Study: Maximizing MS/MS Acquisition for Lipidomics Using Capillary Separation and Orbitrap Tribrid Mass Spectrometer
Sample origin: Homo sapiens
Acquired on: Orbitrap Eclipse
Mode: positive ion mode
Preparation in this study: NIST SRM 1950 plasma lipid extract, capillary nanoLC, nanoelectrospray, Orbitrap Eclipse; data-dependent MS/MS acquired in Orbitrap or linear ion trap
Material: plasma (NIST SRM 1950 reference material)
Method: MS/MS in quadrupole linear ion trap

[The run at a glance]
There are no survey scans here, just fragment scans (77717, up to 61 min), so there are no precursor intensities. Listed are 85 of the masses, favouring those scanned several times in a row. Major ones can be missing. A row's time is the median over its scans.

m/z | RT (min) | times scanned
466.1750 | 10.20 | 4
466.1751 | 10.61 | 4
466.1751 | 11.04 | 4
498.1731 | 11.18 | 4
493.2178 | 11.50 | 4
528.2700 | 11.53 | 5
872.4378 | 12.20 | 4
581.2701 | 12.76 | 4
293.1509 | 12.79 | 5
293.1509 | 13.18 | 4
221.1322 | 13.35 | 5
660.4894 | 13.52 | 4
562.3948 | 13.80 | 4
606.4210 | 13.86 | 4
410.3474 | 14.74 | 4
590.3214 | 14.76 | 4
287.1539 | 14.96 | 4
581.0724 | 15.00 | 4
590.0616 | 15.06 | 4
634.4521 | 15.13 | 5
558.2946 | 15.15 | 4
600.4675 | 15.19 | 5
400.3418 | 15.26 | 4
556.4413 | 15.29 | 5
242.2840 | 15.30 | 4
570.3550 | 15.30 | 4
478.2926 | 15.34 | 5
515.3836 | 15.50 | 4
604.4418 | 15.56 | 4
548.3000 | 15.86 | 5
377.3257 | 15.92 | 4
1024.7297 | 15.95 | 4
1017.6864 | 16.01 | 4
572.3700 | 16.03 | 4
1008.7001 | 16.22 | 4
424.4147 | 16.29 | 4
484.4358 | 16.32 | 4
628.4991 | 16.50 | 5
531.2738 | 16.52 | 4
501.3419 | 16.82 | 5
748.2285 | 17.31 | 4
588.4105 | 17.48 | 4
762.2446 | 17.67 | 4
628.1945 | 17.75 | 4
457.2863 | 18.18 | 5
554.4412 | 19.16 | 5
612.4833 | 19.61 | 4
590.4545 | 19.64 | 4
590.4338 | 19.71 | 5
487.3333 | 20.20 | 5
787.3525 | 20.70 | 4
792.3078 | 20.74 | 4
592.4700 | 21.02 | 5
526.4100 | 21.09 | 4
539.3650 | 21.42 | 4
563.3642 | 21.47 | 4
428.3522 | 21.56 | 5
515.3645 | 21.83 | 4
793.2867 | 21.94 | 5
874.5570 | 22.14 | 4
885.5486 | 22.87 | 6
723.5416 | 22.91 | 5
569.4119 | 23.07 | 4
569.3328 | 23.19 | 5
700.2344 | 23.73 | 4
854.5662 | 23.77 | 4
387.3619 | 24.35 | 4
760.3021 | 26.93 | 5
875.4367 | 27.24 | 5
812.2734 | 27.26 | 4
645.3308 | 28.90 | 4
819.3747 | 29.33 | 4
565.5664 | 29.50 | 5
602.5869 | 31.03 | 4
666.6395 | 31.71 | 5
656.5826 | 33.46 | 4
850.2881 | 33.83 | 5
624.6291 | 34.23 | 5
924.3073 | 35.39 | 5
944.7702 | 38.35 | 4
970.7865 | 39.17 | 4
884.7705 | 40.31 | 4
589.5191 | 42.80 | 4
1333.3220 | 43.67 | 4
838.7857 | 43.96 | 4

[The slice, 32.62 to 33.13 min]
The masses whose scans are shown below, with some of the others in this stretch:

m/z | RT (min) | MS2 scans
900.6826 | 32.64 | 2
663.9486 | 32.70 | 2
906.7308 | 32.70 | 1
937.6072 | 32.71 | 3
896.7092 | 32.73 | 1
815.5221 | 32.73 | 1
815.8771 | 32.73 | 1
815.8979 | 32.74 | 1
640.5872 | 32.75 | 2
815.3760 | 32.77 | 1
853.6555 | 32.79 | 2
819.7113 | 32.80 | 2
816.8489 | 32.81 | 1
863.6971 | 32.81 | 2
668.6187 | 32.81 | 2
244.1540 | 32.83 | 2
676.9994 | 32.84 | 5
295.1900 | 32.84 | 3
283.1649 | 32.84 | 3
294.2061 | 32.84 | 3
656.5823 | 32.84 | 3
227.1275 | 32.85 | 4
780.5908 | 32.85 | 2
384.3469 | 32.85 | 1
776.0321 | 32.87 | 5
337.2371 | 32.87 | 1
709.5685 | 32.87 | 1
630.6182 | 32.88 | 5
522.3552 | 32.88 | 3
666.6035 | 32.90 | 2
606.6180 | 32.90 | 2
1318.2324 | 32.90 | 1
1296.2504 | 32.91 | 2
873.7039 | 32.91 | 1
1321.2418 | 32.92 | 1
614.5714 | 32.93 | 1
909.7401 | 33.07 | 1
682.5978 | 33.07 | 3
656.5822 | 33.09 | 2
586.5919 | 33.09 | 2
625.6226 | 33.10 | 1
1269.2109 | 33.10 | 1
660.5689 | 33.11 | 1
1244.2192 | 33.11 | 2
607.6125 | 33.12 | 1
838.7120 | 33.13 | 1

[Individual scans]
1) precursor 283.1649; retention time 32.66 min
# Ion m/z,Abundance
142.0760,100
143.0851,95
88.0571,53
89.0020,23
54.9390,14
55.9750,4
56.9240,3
Ion formula probably C14H23N2O4+. This scan alone may not settle the call. Some main peaks are unassigned, so the spectrum may be mixed.

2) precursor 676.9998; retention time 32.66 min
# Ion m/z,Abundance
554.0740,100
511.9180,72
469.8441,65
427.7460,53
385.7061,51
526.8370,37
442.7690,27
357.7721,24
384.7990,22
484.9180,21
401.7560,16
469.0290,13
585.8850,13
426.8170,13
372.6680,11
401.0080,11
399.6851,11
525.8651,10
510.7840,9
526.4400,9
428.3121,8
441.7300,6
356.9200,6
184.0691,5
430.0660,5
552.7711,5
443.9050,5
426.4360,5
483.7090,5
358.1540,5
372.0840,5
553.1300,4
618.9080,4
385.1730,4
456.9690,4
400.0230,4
Likely inorganic or metal-containing ion.

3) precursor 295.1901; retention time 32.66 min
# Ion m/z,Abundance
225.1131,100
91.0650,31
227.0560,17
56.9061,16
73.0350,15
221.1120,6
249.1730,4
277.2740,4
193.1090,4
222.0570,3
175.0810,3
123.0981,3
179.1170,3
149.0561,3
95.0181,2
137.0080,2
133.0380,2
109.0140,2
Likely siloxane background ion. This scan alone may not settle the call.

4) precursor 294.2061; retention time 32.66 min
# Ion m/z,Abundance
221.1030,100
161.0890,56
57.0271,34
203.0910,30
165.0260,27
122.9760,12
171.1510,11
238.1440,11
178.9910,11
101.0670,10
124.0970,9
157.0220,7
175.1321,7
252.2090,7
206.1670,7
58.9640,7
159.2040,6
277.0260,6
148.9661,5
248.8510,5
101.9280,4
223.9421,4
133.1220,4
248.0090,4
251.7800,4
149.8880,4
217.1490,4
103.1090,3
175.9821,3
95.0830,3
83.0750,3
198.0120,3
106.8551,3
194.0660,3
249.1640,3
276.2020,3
Ion formula probably C17H28NO3+. Some main peaks are unassigned, so the spectrum may be mixed.

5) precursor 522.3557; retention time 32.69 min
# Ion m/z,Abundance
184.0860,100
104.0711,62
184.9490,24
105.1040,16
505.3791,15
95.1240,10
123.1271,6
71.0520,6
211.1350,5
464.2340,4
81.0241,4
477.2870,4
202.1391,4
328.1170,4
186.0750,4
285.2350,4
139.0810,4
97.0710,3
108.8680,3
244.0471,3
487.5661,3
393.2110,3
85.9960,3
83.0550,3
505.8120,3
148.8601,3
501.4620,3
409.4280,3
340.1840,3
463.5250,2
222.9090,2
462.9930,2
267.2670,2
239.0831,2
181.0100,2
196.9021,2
Composition C26H53NO7P+; not identified further. This scan alone may not settle the call.
Peak formulas, by exact mass:
104.0711: C4H10NO2+

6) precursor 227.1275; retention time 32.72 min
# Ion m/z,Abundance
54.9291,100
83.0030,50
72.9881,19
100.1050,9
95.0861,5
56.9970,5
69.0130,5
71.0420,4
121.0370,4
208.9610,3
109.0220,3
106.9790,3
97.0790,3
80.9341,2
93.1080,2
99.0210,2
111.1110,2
Ion formula probably C12H19O4+. This scan alone may not settle the call. Some main peaks are unassigned, so the spectrum may be mixed.

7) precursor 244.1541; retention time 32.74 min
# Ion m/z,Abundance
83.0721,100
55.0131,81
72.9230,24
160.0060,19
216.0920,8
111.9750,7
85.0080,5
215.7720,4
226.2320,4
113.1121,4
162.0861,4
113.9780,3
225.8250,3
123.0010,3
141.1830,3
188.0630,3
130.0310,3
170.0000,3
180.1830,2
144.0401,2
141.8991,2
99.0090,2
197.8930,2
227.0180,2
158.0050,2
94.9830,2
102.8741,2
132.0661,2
Ion formula probably C12H22NO4+. Some main peaks are unassigned, so the spectrum may be mixed.

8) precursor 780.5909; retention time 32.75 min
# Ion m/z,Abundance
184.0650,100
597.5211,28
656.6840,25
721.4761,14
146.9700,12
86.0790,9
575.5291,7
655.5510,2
Probably PE 40:3, C45H84NO8P, as [M+H-H2O]+.
Peak formulas, by exact mass:
597.5211: C40H69O3+

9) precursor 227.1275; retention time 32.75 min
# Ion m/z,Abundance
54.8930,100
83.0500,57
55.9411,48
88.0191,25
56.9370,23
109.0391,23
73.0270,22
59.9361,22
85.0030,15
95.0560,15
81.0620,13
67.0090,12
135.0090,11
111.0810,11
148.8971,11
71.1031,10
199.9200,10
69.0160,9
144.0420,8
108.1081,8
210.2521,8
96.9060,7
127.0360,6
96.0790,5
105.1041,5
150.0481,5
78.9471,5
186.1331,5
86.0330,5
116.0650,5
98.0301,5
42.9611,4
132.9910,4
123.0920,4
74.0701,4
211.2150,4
Ion formula probably C12H19O4+. This scan alone may not settle the call. Some main peaks are unassigned, so the spectrum may be mixed.

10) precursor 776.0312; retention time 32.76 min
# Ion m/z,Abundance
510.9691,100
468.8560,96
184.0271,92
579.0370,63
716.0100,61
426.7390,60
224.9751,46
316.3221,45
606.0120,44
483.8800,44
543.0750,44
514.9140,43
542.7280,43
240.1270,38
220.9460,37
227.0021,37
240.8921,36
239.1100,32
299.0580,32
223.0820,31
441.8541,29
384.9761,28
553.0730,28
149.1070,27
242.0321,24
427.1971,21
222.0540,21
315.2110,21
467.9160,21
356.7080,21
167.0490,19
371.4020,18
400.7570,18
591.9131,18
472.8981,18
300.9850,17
Losses from the precursor: C2H4O2 to 716.0100.

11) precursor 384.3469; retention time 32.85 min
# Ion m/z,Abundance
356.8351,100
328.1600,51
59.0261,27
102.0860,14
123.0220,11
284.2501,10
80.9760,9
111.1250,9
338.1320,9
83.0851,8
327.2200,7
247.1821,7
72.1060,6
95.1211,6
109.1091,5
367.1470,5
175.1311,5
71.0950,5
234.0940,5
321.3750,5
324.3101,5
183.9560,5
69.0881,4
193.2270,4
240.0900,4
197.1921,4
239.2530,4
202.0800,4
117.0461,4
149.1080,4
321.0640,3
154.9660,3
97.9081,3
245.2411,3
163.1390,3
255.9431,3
Ion formula probably C23H46NO3+. Some main peaks are unassigned, so the spectrum may be mixed.

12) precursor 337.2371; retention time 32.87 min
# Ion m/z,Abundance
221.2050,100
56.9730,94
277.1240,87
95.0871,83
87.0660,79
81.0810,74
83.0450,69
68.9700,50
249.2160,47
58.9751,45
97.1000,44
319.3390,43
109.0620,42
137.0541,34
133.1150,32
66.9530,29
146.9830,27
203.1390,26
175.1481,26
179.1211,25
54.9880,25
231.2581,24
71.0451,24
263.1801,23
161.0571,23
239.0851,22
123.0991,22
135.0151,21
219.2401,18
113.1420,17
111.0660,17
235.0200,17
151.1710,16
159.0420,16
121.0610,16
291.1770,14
Ion formula probably C20H33O4+. Some main peaks are unassigned, so the spectrum may be mixed.

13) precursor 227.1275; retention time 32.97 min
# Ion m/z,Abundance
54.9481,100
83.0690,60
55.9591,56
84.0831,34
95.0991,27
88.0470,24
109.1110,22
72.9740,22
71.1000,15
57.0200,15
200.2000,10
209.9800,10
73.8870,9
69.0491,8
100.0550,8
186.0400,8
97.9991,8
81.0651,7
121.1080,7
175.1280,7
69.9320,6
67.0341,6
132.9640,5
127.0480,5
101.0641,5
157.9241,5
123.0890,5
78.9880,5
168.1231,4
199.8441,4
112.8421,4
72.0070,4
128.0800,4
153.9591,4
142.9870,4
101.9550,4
Composition C12H19O4+; not identified further. This scan alone may not settle the call. Some main peaks are unassigned, so the spectrum may be mixed.

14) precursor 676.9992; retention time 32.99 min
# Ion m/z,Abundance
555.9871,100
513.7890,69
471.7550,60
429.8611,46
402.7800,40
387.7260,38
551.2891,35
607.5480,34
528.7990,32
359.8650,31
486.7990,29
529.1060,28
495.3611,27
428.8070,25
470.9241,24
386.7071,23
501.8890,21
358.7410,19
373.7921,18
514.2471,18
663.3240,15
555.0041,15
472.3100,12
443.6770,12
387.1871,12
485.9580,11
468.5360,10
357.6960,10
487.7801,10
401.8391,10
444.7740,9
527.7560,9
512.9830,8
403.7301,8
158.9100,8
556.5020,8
Likely inorganic or metal-containing ion.

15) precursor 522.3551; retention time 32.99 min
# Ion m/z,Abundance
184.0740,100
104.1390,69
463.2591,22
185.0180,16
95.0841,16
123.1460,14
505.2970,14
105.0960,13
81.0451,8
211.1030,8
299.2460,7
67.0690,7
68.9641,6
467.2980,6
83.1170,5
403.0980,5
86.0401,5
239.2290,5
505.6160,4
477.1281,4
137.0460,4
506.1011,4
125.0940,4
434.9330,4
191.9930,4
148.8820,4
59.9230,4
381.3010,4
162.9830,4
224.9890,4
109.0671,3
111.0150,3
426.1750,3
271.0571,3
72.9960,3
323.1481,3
Ion formula probably C26H53NO7P+. Some main peaks are unassigned, so the spectrum may be mixed.

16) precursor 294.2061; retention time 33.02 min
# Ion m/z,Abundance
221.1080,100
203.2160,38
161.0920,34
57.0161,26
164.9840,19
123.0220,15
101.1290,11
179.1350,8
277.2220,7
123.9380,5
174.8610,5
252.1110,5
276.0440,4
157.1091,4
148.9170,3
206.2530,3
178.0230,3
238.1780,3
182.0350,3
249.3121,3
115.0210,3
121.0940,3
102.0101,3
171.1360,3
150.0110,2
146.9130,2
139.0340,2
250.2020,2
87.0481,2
Ion formula probably C17H28NO3+. This scan alone may not settle the call. Some main peaks are unassigned, so the spectrum may be mixed.

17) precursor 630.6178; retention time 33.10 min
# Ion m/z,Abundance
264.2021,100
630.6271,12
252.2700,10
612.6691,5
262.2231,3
Composition C42H80NO2+; not identified further. This scan alone may not settle the call. Some main peaks are unassigned, so the spectrum may be mixed.

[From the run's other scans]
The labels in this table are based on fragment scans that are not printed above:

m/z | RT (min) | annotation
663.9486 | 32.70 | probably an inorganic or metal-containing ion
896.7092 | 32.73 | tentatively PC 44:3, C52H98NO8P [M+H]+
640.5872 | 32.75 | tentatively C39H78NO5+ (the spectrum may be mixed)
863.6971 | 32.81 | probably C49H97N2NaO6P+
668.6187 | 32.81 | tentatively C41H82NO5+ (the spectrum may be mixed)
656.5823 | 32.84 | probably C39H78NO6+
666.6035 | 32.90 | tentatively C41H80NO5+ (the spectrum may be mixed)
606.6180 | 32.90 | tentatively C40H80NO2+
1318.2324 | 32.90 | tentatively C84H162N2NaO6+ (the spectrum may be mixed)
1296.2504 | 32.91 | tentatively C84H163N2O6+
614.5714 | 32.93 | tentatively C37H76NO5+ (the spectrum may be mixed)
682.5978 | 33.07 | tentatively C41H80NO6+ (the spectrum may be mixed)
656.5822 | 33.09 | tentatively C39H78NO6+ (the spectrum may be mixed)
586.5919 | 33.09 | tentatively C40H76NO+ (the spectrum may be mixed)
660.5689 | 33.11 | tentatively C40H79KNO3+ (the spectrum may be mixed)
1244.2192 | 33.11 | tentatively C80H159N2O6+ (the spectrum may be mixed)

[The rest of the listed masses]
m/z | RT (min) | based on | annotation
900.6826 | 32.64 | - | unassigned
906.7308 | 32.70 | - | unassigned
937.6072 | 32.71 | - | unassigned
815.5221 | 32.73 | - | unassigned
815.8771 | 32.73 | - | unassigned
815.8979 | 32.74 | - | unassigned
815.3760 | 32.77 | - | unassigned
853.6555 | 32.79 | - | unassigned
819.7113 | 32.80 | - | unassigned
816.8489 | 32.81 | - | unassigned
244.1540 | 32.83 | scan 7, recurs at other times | tentatively C12H22NO4+ (the spectrum may be mixed) (perhaps background, or a peak's tail)
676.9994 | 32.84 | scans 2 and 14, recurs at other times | probably an inorganic or metal-containing ion (perhaps background, or a peak's tail)
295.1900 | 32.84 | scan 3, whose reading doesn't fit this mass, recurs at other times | unassigned (perhaps background, or a peak's tail)
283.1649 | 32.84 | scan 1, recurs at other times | tentatively C14H23N2O4+ (the spectrum may be mixed) (perhaps background, or a peak's tail)
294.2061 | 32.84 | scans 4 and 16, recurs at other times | tentatively C17H28NO3+ (the spectrum may be mixed) (perhaps background, or a peak's tail)
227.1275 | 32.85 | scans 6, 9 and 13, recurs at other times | tentatively C12H19O4+ (the spectrum may be mixed) (perhaps background, or a peak's tail)
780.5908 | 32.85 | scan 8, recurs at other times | likely PE 40:3, C45H84NO8P [M+H-H2O]+ (perhaps background, or a peak's tail)
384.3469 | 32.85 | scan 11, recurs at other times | tentatively C23H46NO3+ (the spectrum may be mixed) (perhaps background, or a peak's tail)
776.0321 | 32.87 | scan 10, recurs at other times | unassigned (perhaps background, or a peak's tail)
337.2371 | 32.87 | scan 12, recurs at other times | tentatively C20H33O4+ (the spectrum may be mixed) (perhaps background, or a peak's tail)
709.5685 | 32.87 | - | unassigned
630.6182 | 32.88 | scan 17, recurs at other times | probably C42H80NO2+ (the spectrum may be mixed) (perhaps background, or a peak's tail)
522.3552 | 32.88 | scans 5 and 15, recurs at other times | probably C26H53NO7P+ (perhaps background, or a peak's tail)
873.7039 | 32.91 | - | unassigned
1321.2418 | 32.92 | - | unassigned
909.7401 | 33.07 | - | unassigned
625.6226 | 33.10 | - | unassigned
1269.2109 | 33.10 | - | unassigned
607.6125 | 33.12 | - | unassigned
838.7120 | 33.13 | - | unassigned